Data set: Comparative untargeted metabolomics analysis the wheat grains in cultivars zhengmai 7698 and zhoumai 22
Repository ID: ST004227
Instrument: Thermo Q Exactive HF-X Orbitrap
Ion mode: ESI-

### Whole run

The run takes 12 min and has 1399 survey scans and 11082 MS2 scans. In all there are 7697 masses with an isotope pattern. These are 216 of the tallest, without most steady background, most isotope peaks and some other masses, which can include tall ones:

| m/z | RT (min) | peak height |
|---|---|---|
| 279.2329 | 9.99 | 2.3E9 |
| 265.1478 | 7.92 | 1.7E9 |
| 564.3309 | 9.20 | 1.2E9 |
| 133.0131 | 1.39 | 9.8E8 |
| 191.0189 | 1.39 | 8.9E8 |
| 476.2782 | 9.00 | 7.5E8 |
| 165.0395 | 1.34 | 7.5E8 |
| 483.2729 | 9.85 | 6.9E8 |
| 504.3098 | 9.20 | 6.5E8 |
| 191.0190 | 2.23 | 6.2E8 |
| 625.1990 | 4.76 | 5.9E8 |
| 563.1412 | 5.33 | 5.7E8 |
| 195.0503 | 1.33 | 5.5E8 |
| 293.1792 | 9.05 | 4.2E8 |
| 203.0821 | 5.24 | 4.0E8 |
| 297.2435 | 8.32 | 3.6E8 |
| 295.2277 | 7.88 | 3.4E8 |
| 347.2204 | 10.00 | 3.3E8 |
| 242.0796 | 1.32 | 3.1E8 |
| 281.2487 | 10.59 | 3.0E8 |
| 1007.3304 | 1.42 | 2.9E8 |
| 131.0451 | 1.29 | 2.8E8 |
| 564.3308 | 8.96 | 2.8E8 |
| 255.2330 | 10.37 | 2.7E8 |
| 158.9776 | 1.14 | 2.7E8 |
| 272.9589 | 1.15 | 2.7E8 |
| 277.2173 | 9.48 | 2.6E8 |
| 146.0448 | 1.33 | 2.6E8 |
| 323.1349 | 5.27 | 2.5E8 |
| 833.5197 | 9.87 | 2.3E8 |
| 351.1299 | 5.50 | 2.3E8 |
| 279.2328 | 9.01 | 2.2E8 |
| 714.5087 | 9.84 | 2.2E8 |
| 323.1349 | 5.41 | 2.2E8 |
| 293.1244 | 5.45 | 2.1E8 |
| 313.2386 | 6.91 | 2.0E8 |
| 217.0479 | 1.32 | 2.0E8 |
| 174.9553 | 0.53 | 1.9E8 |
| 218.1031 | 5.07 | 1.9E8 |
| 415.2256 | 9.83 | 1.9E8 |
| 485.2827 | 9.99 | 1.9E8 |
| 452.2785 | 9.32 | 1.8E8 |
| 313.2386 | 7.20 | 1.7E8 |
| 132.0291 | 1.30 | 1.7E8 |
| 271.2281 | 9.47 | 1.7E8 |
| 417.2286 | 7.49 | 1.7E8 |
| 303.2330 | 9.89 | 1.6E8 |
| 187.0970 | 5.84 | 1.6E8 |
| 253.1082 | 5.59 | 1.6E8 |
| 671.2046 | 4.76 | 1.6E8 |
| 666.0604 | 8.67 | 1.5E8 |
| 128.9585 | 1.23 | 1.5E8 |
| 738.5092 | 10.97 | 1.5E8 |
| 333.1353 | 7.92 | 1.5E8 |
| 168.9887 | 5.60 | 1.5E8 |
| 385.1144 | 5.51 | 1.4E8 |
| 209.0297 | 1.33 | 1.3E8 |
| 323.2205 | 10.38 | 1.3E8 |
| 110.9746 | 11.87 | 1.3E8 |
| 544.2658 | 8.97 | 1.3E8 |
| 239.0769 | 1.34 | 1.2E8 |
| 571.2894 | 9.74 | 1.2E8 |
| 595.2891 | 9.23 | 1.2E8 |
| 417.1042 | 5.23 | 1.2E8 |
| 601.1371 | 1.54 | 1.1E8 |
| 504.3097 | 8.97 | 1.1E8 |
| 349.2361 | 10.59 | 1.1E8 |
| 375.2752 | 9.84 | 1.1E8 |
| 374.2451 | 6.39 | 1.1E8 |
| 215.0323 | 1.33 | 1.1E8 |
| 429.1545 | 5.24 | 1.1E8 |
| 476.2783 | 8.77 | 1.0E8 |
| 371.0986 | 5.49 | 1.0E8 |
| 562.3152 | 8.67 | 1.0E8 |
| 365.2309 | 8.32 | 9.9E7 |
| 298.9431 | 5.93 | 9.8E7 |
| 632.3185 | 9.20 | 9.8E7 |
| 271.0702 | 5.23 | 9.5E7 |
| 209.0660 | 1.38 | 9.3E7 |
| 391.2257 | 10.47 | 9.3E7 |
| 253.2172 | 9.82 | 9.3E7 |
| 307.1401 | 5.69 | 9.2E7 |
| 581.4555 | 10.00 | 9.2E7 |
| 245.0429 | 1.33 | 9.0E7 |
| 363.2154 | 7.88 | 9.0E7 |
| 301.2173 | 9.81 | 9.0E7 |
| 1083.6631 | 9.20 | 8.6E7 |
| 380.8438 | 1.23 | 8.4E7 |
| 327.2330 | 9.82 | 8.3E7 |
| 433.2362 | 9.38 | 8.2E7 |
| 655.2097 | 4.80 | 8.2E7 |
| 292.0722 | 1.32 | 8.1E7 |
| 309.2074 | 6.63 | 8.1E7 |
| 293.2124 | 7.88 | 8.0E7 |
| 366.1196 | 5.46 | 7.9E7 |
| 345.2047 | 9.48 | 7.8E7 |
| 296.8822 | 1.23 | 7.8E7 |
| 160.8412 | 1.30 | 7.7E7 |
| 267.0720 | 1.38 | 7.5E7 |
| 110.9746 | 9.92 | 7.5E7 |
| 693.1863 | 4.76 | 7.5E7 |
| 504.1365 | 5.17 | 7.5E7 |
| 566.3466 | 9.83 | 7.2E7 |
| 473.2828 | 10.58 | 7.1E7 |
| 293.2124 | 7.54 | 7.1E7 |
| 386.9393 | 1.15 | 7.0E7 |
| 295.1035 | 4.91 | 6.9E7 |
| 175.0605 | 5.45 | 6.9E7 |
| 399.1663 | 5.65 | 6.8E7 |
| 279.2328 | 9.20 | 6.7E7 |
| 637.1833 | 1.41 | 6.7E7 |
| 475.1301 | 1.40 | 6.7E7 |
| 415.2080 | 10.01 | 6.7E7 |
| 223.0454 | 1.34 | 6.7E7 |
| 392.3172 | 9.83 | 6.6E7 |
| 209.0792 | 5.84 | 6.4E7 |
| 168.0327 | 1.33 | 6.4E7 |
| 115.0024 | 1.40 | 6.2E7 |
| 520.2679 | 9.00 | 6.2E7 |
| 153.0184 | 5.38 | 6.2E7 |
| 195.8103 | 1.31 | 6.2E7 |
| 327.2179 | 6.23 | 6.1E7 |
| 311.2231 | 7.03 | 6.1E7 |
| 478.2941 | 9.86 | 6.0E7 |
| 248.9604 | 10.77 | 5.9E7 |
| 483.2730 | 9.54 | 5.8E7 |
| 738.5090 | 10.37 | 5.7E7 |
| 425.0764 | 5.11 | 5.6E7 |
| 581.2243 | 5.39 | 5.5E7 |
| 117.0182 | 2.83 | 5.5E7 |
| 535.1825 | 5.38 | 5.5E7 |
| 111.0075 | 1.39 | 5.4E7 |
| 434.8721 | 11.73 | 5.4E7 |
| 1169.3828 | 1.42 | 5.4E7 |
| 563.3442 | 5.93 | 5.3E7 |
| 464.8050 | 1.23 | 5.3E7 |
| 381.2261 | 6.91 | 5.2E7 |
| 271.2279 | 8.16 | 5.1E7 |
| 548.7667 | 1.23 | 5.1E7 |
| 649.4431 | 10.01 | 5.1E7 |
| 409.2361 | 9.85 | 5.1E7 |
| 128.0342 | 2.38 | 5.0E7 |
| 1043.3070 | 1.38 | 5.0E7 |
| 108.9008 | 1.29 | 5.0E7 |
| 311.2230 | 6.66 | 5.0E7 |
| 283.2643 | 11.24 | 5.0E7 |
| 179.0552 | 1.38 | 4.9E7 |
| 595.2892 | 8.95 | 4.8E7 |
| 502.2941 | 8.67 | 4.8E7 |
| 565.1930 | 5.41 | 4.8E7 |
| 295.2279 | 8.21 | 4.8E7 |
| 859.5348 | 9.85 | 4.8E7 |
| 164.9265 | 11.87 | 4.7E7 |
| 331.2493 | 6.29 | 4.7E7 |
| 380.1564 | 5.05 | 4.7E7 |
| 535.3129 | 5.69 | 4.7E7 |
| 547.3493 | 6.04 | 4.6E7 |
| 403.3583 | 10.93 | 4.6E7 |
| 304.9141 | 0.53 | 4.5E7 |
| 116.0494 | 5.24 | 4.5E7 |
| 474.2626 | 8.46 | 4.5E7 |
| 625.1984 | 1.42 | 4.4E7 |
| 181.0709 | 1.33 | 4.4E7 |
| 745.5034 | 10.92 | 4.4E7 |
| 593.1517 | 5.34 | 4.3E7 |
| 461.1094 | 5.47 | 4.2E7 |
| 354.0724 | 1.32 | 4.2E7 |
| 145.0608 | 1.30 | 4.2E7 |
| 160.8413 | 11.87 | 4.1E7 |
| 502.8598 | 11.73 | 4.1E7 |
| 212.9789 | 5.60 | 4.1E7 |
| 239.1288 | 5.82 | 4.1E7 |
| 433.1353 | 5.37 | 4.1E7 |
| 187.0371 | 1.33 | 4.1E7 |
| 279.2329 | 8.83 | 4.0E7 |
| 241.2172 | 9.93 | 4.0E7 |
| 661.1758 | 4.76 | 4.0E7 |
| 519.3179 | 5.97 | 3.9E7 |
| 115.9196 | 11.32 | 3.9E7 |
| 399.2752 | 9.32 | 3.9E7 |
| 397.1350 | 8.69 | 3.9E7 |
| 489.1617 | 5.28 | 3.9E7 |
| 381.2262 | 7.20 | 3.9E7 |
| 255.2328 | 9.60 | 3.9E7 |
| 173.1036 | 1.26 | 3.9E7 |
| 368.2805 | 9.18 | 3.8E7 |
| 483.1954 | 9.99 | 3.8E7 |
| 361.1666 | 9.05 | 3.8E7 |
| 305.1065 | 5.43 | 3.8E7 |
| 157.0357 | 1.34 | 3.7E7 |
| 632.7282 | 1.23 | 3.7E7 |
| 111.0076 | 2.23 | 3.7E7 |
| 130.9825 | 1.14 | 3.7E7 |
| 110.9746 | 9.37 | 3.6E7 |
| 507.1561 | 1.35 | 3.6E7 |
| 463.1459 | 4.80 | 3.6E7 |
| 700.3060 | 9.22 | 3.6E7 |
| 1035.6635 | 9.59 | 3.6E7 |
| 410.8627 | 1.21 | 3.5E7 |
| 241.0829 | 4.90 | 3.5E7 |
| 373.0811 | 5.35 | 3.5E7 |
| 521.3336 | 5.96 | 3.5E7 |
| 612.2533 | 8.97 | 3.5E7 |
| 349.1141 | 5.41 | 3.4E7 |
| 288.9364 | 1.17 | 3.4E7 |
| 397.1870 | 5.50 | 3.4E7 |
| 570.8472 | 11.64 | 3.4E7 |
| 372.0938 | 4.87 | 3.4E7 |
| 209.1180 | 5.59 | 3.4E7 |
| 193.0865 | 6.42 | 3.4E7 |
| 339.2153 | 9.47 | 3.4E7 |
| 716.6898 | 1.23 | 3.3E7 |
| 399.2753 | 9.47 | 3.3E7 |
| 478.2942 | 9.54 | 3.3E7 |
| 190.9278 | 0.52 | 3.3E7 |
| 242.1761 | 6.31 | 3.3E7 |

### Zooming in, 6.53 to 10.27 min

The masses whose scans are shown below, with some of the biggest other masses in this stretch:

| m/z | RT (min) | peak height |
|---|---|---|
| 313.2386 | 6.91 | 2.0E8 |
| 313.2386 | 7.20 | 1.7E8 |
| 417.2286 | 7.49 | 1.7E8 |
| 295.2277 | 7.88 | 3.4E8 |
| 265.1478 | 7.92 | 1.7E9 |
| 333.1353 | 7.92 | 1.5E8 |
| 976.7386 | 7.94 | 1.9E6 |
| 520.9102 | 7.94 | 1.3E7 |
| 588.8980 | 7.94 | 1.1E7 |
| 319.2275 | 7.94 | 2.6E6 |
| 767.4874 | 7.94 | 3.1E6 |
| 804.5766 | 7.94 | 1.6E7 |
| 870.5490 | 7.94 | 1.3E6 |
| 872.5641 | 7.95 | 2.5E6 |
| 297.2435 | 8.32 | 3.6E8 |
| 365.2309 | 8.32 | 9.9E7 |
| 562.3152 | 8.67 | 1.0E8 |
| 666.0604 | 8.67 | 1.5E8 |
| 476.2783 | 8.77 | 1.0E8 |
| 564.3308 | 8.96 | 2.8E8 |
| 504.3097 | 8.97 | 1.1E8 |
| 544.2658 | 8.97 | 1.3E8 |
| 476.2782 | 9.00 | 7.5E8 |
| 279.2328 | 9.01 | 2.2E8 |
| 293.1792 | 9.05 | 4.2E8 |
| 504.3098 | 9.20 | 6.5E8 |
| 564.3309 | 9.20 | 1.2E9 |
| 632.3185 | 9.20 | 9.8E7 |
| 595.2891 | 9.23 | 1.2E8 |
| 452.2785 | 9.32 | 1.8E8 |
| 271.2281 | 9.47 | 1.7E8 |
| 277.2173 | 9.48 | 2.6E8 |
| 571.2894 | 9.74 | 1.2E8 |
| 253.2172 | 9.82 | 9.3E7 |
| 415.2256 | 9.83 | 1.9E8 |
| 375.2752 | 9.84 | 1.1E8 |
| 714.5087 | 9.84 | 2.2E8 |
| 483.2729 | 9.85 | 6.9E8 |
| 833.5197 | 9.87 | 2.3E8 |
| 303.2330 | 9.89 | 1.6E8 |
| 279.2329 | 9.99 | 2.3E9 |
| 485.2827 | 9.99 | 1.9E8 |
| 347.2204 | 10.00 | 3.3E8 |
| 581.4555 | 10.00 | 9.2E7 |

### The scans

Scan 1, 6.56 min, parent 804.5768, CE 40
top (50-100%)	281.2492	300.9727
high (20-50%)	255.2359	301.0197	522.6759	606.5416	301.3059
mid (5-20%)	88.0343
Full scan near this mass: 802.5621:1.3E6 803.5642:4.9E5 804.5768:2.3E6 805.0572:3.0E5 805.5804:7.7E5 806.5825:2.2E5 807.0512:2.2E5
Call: The ion is C43H83NO10P-.

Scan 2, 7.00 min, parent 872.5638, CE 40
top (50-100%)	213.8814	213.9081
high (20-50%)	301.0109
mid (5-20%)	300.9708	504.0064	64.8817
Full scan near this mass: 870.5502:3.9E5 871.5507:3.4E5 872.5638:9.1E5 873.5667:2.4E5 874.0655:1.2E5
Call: Ion formula probably C46H83NO12P-. This scan alone may not settle the call. Much of the strong signal is not assigned to this ion.

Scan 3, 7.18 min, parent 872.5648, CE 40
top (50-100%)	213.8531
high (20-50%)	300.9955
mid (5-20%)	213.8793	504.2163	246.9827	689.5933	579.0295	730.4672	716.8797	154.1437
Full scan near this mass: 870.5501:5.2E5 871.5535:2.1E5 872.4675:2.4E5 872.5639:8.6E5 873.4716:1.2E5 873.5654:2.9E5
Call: Ion formula probably C46H83NO12P-. This scan alone may not settle the call. Much of the strong signal is not assigned to this ion.

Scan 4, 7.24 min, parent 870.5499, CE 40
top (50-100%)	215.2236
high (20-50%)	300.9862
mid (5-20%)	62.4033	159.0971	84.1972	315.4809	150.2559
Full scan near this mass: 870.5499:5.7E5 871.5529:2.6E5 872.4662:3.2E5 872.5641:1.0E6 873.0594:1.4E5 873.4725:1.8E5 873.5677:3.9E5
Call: Tentatively the lipid PS 38:4 (C44H78NO10P, [M+CH3COO]-). This scan alone may not settle the call. (p = 0.58)

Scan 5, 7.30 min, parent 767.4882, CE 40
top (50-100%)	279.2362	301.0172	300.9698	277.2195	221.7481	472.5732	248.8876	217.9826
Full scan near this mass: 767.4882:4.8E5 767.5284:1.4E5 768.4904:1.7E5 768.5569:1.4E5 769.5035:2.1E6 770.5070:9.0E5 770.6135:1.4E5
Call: Ion formula probably C42H72O10P-. Much of the strong signal is not assigned to this ion.

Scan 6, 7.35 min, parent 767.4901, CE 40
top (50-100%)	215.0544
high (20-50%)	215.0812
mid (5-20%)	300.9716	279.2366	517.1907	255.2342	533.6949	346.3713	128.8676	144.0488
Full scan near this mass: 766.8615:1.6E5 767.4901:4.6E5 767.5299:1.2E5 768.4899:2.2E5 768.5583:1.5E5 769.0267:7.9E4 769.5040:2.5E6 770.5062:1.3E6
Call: Ion formula probably C42H72O10P-. This scan alone may not settle the call. Much of the strong signal is not assigned to this ion.

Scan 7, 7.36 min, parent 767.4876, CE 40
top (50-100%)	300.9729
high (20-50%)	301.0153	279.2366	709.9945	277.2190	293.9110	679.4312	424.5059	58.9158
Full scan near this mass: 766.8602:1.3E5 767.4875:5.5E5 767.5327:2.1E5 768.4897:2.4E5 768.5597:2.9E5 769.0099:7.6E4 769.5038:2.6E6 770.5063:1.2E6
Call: Ion formula probably C42H72O10P-.

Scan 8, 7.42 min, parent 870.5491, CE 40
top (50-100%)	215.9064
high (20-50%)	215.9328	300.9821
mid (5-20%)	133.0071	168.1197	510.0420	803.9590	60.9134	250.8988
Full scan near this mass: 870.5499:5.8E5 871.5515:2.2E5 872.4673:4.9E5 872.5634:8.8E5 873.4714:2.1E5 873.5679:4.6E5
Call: Ion formula probably C46H81NO12P-. This scan alone may not settle the call. Much of the strong signal is not assigned to this ion.

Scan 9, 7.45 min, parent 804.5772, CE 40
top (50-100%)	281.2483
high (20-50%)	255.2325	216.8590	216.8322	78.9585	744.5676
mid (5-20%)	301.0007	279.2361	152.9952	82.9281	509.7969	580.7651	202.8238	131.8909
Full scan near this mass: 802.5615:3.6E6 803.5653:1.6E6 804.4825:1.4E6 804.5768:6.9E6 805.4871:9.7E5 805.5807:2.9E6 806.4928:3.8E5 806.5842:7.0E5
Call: The ion is C43H83NO10P-.

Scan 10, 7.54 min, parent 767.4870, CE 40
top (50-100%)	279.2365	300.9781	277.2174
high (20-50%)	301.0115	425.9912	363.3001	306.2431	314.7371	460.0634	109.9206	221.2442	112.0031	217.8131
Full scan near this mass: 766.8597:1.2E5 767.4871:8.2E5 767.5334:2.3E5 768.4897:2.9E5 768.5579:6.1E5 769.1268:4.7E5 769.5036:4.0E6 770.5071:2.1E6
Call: Ion formula probably C42H72O10P-. Much of the strong signal is not assigned to this ion.

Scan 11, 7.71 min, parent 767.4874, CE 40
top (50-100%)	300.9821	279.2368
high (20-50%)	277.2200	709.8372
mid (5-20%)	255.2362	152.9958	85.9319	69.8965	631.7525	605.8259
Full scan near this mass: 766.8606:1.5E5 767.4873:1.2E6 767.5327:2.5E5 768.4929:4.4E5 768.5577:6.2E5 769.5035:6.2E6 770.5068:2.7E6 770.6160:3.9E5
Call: Ion formula probably C42H72O10P-. Much of the strong signal is not assigned to this ion.

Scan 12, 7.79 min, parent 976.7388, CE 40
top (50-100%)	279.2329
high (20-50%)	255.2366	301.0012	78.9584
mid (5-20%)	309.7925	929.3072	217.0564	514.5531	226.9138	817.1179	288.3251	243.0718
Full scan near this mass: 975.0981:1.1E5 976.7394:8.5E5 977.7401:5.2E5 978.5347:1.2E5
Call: Ion formula probably C57H103NO9P-.

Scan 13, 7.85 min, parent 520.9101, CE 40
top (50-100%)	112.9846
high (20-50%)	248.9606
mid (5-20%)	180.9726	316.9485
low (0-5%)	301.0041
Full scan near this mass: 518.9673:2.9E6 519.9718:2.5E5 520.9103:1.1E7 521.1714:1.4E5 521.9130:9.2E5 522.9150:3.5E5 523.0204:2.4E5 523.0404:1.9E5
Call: Likely inorganic or metal-containing ion. (p = 0.80)

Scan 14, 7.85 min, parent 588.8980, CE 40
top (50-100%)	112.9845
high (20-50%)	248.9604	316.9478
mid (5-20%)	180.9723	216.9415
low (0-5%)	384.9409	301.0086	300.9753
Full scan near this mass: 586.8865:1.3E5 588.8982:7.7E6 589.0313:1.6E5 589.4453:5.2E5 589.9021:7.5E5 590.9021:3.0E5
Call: Likely inorganic or metal-containing ion. (p = 0.80)

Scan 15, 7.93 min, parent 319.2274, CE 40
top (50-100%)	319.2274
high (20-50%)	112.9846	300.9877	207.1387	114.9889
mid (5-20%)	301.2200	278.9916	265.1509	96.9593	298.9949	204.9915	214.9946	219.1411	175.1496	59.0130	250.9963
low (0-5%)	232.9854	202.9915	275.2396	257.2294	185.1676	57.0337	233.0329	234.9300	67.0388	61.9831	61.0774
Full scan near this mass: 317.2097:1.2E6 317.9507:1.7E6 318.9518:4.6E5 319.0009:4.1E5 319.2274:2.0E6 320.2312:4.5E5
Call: C20H31O3-; most likely C20H32O3 as [M-H]-. No structure assigned.

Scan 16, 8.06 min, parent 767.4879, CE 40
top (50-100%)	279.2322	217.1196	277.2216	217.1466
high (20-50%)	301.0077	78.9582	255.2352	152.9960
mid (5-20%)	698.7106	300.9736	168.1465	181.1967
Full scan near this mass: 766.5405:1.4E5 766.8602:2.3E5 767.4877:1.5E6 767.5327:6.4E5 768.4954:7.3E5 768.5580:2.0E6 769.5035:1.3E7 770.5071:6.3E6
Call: C42H72O10P-; most likely C42H73O10P as [M-H]-. No structure assigned.

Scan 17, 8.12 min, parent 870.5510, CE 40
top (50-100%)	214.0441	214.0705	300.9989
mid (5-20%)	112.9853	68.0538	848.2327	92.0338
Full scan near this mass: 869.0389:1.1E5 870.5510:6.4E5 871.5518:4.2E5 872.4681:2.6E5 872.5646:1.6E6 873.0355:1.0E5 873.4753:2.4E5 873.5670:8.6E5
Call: Ion formula probably C46H81NO12P-.

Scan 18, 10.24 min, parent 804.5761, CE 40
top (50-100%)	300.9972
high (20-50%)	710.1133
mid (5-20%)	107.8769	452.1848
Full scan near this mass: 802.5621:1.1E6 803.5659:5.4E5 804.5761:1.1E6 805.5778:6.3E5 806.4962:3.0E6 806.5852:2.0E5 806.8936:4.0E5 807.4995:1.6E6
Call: The ion is C43H83NO10P-.

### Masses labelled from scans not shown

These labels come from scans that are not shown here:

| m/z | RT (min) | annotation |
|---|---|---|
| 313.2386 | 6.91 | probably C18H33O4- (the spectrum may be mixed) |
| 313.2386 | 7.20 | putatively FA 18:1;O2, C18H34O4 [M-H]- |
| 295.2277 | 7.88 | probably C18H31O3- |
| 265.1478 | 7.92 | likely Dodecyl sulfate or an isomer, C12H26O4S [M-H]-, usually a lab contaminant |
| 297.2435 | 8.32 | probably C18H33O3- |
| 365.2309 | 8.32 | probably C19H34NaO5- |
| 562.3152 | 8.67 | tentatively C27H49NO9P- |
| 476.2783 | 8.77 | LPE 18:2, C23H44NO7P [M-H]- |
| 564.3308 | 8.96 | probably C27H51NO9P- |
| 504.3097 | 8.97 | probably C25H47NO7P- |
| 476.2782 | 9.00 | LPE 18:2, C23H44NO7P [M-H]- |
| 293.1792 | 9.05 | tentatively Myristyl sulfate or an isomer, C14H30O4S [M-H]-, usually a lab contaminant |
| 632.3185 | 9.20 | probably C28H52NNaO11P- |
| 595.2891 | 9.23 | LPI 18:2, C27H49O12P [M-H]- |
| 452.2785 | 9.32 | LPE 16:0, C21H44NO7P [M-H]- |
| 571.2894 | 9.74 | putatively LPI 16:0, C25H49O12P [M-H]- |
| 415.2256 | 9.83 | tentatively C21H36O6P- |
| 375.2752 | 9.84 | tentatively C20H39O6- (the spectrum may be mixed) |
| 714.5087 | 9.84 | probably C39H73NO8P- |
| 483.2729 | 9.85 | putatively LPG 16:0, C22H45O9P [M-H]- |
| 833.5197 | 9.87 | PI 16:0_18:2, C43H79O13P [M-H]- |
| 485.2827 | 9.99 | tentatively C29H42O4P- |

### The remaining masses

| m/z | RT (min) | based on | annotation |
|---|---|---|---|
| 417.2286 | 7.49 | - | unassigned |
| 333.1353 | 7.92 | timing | probably [M-H+HCOONa]- of the molecule that gives 265.1478 (likely Dodecyl sulfate or an isomer), usually a lab contaminant |
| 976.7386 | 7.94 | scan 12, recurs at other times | tentatively C57H103NO9P- (perhaps background, or a peak's tail) |
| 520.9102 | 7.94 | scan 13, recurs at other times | probably an inorganic or metal-containing ion (perhaps background, or a peak's tail) |
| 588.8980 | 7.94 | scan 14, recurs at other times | probably an inorganic or metal-containing ion (perhaps background, or a peak's tail) |
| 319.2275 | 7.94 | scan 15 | probably C20H32O3 [M-H]- |
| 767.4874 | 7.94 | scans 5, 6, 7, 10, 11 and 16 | probably C42H73O10P [M-H]- |
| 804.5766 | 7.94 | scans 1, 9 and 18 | probably C43H83NO10P- |
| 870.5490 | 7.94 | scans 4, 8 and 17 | tentatively PS 38:4, C44H78NO10P [M+CH3COO]- |
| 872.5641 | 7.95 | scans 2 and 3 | tentatively C46H83NO12P- (the spectrum may be mixed) |
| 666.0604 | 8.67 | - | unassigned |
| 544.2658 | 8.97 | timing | probably [M-H+HCOONa]- of the molecule that gives 476.2782 (LPE 18:2) |
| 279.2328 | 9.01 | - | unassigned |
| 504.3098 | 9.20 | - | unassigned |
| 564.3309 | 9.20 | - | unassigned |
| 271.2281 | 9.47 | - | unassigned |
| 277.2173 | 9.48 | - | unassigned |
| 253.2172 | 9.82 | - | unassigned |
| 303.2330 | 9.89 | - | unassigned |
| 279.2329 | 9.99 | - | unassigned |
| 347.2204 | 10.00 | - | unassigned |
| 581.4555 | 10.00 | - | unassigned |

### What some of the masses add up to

- At 7.92 min, 2 masses probably come from one molecule, likely Dodecyl sulfate or an isomer (C12H26O4S), usually a lab contaminant: 265.1478 [M-H]- and 333.1353 [M-H+HCOONa]-.
- At 9.00 min, 2 masses probably come from one molecule, LPE 18:2 (C23H44NO7P): 476.2782 [M-H]- and 544.2658 [M-H+HCOONa]-.